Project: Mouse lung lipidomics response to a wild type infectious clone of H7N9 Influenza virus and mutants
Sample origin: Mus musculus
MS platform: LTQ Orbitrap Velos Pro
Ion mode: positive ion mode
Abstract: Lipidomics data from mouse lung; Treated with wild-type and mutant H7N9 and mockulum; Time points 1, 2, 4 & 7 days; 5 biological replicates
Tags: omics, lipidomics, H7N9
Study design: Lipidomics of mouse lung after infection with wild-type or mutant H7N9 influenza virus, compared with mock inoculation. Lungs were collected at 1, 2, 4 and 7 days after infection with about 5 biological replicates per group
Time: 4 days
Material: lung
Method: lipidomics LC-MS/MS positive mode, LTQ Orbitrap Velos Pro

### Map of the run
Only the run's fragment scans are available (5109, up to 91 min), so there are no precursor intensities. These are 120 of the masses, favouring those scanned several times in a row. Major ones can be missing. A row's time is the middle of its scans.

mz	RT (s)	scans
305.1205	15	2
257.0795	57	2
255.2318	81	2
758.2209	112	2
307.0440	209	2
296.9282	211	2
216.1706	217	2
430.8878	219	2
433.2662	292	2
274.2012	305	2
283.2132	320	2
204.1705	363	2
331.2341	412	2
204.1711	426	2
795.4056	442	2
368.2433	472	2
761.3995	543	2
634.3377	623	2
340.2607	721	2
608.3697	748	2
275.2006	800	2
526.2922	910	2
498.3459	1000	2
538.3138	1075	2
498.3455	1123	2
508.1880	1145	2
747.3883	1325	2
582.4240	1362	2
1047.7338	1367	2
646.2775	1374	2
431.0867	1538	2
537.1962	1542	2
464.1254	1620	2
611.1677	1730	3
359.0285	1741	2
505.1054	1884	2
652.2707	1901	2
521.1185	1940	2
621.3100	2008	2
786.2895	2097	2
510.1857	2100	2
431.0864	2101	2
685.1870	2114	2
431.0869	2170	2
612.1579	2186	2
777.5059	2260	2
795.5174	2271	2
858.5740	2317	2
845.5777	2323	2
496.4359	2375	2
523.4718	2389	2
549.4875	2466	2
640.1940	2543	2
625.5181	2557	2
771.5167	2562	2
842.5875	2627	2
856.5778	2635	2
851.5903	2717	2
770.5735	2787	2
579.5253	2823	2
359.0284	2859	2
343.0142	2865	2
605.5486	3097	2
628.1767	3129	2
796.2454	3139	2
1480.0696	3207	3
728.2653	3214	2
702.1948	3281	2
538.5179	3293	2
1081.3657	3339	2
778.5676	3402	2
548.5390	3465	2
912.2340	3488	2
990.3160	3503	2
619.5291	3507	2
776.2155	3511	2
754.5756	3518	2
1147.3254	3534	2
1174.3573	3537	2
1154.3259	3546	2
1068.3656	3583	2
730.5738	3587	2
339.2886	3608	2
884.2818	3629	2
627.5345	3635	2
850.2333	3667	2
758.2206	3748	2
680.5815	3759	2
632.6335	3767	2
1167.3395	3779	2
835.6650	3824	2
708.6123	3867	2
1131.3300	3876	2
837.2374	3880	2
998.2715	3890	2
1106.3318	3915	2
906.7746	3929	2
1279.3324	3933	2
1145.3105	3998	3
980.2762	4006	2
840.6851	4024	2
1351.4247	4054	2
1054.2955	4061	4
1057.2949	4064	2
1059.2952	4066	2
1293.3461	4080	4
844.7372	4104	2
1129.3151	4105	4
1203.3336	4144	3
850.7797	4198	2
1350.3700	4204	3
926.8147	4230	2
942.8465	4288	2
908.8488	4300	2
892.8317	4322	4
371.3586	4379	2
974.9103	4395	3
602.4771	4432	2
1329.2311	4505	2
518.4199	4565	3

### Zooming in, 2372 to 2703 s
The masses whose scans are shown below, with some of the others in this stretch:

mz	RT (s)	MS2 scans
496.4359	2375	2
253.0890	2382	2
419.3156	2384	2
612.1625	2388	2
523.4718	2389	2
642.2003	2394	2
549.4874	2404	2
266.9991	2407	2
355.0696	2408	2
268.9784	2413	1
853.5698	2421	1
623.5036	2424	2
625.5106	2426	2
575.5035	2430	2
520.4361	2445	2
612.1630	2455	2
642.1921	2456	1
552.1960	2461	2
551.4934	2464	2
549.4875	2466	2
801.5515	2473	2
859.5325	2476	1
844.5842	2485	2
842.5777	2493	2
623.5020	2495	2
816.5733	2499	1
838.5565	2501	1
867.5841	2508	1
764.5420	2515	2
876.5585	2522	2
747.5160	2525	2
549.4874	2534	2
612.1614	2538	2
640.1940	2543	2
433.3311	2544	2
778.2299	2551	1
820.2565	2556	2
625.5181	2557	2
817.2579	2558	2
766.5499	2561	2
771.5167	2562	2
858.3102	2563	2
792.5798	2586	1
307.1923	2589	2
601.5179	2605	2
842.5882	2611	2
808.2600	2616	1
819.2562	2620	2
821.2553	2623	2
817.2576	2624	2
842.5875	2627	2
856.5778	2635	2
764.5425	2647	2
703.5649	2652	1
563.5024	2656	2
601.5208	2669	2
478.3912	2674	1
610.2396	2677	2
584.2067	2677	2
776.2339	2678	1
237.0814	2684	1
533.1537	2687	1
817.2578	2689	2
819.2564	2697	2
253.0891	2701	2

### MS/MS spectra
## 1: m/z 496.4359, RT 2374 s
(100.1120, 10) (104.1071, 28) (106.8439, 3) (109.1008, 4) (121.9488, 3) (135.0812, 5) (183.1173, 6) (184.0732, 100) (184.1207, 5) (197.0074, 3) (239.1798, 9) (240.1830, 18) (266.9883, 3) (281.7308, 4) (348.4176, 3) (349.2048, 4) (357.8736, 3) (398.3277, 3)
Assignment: Small ions: 135.0812 C9H11O+, 104.1071 C5H14NO+, 100.1120 C6H14N+. Formula: undetermined. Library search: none.

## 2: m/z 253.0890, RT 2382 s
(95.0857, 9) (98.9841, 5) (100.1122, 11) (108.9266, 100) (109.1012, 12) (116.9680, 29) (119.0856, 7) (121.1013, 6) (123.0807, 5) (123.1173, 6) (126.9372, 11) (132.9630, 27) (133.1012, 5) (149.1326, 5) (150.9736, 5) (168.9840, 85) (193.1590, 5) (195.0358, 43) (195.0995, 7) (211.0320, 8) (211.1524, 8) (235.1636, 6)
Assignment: Small ions: 149.1326 C11H17+, 133.1012 C10H13+, 123.1173 C9H15+, 123.0807 C8H11O+, 121.1013 C9H13+, 119.0856 C9H11+, 109.1012 C8H13+, 95.0857 C7H11+. Formula: undetermined. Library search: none.

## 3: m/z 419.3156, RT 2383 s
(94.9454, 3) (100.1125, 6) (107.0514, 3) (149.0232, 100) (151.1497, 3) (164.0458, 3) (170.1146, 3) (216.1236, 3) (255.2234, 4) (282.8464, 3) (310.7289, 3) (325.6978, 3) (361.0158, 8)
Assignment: C26H43O4+; most likely C26H42O4 as [M+H]+. No structure assigned. Estimated probability 0.71. Class: Benzene and substituted derivatives.
Annotated peaks:
  149.0232 = C8H5O3+
Chance of each structure for C26H42O4 [M+H]+:
  Diisononyl phthalate, CC(C)CCCCCCOC(=O)c1ccccc1C(=O)OCCCCCCC(C)C 0.09
  Octyl decyl phthalate, CCCCCCCCCCOC(=O)c1ccccc1C(=O)OCCCCCCCC 0.05
  1-O-dodecyl 2-O-(4-methylpentyl) benzene-1,2-dicarboxylate, CCCCCCCCCCCCOC(=O)c1ccccc1C(=O)OCCCC(C)C 0.03
  other 0.83

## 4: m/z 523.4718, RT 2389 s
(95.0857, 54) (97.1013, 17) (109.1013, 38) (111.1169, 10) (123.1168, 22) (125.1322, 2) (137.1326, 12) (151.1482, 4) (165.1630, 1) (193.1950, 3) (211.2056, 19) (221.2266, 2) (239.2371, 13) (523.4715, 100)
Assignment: The ion is C33H63O4+. Estimated probability 0.96. Class: Glycerolipids.
Annotated peaks:
  95.0857 = C7H11+
  97.1013 = C7H13+
  109.1013 = C8H13+
  111.1169 = C8H15+
  123.1168 = C9H15+
  125.1322 = C9H17+
  137.1326 = C10H17+
  151.1482 = C11H19+
  193.1950 = C14H25+
  211.2056 = C14H27O+
  239.2371 = C16H31O+
  523.4715 = precursor

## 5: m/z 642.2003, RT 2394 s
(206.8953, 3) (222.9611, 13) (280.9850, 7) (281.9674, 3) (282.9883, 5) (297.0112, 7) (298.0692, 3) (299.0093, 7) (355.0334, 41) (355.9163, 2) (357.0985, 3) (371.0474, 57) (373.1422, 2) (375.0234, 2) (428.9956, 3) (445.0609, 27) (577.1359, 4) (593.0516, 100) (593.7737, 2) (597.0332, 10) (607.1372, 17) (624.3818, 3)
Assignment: Reads as siloxane background ion. This scan alone may not settle the call. Estimated probability 0.93.

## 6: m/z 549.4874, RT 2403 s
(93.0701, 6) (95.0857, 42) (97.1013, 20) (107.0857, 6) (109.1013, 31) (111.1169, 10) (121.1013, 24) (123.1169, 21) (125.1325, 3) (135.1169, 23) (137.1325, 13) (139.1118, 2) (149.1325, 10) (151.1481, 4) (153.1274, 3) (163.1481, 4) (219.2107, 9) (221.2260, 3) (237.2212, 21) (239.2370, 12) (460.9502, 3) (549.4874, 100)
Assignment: C35H65O4+; most likely C35H66O5 as [M+H-H2O]+. No structure assigned. Estimated probability 0.92. Class: Glycerolipids.
Annotated peaks:
  93.0701 = C7H9+
  95.0857 = C7H11+
  97.1013 = C7H13+
  107.0857 = C8H11+
  109.1013 = C8H13+
  111.1169 = C8H15+
  121.1013 = C9H13+
  123.1169 = C9H15+
  125.1325 = C9H17+
  135.1169 = C10H15+
  137.1325 = C10H17+
  139.1118 = C9H15O+
  149.1325 = C11H17+
  151.1481 = C11H19+
  153.1274 = C10H17O+
  163.1481 = C12H19+
  219.2107 = C16H27+
  221.2260 = C16H29+
  237.2212 = C16H29O+
  239.2370 = C16H31O+
  549.4874 = precursor

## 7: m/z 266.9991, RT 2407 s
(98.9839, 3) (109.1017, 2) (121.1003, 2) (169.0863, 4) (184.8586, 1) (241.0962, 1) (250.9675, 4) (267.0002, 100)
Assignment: Reads as inorganic or metal-containing ion. Estimated probability 0.80.

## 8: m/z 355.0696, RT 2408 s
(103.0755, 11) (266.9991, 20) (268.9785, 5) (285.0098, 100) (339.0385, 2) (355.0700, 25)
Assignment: Reads as siloxane background ion. Estimated probability 0.95.

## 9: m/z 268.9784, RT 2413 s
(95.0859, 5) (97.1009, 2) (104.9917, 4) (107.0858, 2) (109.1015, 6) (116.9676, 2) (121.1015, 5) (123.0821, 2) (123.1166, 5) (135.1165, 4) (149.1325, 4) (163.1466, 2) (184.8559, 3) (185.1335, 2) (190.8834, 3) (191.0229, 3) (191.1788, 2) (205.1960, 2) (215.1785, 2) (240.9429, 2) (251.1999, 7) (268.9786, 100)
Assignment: Formula: undetermined. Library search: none.

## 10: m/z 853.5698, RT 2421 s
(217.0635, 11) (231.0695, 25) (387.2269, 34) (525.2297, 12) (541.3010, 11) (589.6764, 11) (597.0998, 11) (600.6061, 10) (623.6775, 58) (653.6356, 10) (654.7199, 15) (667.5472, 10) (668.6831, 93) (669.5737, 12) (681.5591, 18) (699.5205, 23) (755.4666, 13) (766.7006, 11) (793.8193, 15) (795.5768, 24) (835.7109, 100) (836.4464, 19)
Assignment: Tentative composition C46H82N2O10P+. This ion alone may not settle the call. Some main peaks are unassigned, so the spectrum may be mixed.

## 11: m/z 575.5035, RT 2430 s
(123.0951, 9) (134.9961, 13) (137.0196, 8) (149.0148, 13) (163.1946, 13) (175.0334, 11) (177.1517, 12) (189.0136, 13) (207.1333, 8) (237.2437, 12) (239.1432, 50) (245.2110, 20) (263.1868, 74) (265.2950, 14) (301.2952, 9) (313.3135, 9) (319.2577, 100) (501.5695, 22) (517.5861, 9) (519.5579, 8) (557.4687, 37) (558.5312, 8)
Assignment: The ion is C37H67O4+. This scan alone may not settle the call.

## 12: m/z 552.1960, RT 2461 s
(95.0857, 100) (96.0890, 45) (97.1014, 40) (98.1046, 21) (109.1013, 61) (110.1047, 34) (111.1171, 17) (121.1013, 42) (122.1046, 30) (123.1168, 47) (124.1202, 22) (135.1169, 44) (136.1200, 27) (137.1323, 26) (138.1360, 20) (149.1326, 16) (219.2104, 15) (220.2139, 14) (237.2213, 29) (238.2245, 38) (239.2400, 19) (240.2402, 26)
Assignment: Small ions: 149.1326 C11H17+, 137.1323 C10H17+, 135.1169 C10H15+, 123.1168 C9H15+, 121.1013 C9H13+, 111.1171 C8H15+, 109.1013 C8H13+, 97.1014 C7H13+, 95.0857 C7H11+. Formula: undetermined. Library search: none.

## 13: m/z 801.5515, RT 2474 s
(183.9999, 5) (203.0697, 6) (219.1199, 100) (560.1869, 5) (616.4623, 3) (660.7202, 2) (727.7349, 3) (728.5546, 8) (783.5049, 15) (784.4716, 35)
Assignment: Tentative composition C48H73N4O6+. This ion alone may not settle the call.

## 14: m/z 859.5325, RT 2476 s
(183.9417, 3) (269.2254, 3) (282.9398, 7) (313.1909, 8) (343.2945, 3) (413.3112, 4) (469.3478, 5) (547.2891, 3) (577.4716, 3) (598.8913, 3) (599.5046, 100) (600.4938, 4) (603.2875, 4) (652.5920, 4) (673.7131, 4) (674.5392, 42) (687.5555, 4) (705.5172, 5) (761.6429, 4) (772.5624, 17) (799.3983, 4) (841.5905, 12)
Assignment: C45H80O13P+; most likely C45H79O13P as [M+H]+. No structure assigned. Estimated probability 0.77. Class: Glycerophospholipids.
Annotated peaks:
  469.3478 = C34H45O+
  599.5046 = C39H67O4+
  674.5392 = C42H75O4P+•

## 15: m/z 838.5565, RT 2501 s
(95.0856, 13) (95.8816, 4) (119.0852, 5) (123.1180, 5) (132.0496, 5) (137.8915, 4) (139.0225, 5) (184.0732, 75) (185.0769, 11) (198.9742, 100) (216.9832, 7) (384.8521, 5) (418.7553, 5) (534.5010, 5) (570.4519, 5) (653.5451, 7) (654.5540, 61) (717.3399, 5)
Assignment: Small ions: 119.0852 C9H11+, 95.0856 C7H11+. Formula: undetermined. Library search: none.

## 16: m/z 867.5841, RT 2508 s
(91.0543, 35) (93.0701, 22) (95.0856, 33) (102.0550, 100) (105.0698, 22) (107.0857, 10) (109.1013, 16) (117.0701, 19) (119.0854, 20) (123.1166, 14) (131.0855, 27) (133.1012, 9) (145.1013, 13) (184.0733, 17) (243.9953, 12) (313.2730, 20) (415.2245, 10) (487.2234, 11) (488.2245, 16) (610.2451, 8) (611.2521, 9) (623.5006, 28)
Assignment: Likely the lipid PS 41:6 (C47H80NO10P, [M+NH4]+). Estimated probability 0.73.
Annotated peaks:
  91.0543 = C7H7+
  93.0701 = C7H9+
  95.0856 = C7H11+
  102.0550 = C4H8NO2+
  105.0698 = C8H9+
  107.0857 = C8H11+
  109.1013 = C8H13+
  117.0701 = C9H9+
  119.0854 = C9H11+
  123.1166 = C9H15+
  131.0855 = C10H11+
  133.1012 = C10H13+
  145.1013 = C11H13+
  184.0733 = C5H15NO4P+
  313.2730 = C19H37O3+

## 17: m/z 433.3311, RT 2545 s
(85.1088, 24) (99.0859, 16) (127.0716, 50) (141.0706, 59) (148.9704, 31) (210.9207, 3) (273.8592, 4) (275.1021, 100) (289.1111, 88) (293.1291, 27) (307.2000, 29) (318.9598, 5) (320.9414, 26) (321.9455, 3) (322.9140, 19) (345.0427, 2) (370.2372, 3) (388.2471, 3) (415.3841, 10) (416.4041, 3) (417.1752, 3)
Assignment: Tentative composition C27H45O4+. Some main peaks are unassigned, so the spectrum may be mixed.

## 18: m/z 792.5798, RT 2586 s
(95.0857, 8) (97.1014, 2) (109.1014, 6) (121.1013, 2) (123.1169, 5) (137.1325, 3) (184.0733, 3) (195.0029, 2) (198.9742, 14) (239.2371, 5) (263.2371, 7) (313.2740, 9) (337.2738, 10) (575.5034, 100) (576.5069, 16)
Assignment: Small ions: 109.1014 C8H13+, 95.0857 C7H11+. Formula: undetermined. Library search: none.

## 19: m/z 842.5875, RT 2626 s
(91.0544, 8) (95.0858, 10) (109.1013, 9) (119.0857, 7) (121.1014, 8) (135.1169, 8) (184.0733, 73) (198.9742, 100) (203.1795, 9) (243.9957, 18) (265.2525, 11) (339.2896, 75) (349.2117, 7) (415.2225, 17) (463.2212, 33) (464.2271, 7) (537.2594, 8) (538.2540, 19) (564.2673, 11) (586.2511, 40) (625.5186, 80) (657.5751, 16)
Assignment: A weak lead: PC 38:4;O2, C46H84NO10P, [M+H]+. The call may need more than this one scan. Estimated probability 0.54.
Annotated peaks:
  91.0544 = C7H7+
  95.0858 = C7H11+
  109.1013 = C8H13+
  119.0857 = C9H11+
  121.1014 = C9H13+
  135.1169 = C10H15+
  184.0733 = C5H15NO4P+
  203.1795 = C15H23+
  265.2525 = C18H33O+
  339.2896 = C21H39O3+

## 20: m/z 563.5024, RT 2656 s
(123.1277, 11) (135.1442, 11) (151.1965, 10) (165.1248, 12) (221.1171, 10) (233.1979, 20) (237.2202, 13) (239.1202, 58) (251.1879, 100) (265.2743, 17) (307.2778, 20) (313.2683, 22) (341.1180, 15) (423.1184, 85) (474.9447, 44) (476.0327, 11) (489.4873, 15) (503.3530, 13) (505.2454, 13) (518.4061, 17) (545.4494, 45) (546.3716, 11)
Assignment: The ion is C36H67O4+. This scan alone may not settle the call.

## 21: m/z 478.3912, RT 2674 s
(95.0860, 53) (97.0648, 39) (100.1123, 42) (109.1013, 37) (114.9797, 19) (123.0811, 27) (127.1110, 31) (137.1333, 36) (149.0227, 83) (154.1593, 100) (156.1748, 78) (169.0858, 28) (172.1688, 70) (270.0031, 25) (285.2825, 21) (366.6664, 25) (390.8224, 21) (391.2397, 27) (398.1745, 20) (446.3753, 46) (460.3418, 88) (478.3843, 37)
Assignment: Small ions: 156.1748 C10H22N+, 154.1593 C10H20N+, 123.0811 C8H11O+, 109.1013 C8H13+, 100.1123 C6H14N+, 97.0648 C6H9O+, 95.0860 C7H11+. Formula: undetermined. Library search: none.

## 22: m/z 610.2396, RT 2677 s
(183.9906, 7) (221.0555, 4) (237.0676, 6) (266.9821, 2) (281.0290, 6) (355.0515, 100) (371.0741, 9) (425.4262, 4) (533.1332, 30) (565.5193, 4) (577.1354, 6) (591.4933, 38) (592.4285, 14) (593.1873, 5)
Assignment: Reads as siloxane background ion. This scan alone may not settle the call. Estimated probability 0.93.

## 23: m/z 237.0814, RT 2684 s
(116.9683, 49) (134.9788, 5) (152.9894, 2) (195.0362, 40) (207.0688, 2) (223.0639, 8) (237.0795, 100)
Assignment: Reads as inorganic or metal-containing ion. Estimated probability 0.93.

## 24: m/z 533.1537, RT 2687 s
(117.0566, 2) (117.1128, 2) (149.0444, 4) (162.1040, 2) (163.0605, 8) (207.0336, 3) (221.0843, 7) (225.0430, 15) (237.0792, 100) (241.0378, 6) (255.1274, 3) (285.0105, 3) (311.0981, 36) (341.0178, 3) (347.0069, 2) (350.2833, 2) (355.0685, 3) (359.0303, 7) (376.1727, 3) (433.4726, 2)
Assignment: Small ions: 163.0605 C6H11O5+. Ranked ion formulas (unconfirmed): C20H29N4O11S+ 0.17. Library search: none.

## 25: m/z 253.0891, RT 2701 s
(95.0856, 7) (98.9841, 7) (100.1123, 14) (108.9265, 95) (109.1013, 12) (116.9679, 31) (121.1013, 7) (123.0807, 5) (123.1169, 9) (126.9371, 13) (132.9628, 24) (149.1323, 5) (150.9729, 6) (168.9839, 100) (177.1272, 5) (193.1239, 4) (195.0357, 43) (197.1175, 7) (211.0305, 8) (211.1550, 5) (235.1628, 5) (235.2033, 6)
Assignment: Small ions: 149.1323 C11H17+, 123.1169 C9H15+, 123.0807 C8H11O+, 121.1013 C9H13+, 109.1013 C8H13+, 95.0856 C7H11+. Formula: undetermined. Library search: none.

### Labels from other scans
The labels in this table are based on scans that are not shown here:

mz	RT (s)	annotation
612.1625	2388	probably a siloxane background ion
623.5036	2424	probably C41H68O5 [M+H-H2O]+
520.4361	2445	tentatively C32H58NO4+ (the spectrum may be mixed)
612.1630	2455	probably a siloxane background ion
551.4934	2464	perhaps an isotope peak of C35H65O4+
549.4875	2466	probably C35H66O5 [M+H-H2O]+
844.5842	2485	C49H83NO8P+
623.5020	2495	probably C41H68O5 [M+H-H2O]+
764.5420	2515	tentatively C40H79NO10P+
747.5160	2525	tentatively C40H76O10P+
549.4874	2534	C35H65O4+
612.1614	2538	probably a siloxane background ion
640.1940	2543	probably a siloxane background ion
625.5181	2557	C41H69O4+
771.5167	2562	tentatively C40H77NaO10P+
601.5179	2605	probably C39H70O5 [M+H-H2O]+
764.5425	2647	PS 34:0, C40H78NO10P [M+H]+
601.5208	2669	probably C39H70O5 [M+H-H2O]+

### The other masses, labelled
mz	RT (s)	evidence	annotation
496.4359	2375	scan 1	not assigned
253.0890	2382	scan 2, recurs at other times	not assigned (perhaps background, or a peak's tail)
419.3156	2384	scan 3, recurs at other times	probably C26H42O4 [M+H]+ (perhaps background, or a peak's tail)
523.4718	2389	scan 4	C33H63O4+
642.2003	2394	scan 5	probably a siloxane background ion
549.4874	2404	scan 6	probably C35H66O5 [M+H-H2O]+
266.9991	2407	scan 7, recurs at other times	probably an inorganic or metal-containing ion (perhaps background, or a peak's tail)
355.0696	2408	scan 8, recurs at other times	probably a siloxane background ion (perhaps background, or a peak's tail)
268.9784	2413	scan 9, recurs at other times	not assigned (perhaps background, or a peak's tail)
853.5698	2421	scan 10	tentatively C46H82N2O10P+ (the spectrum may be mixed)
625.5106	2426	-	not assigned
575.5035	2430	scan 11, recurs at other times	probably C37H67O4+ (perhaps background, or a peak's tail)
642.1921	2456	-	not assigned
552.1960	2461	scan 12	not assigned
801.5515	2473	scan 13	tentatively C48H73N4O6+
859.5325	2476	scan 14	probably C45H79O13P [M+H]+
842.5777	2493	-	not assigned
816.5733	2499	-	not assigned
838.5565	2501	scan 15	not assigned
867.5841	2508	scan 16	likely PS 41:6, C47H80NO10P [M+NH4]+
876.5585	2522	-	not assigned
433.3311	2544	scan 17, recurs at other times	tentatively C27H45O4+ (the spectrum may be mixed) (perhaps background, or a peak's tail)
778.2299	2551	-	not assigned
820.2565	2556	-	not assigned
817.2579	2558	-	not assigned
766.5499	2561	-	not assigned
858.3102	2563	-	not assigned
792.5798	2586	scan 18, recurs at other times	not assigned (perhaps background, or a peak's tail)
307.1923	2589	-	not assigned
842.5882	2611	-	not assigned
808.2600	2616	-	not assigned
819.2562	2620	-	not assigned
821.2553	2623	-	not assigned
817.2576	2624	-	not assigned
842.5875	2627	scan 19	tentatively PC 38:4;O2, C46H84NO10P [M+H]+
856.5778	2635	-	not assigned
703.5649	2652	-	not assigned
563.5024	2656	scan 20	probably C36H67O4+
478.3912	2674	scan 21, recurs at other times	not assigned (perhaps background, or a peak's tail)
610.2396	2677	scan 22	probably a siloxane background ion
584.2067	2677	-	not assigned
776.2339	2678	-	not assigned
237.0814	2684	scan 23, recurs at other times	probably an inorganic or metal-containing ion (perhaps background, or a peak's tail)
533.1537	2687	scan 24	not assigned
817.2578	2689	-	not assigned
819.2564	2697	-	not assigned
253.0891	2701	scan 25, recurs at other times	not assigned (perhaps background, or a peak's tail)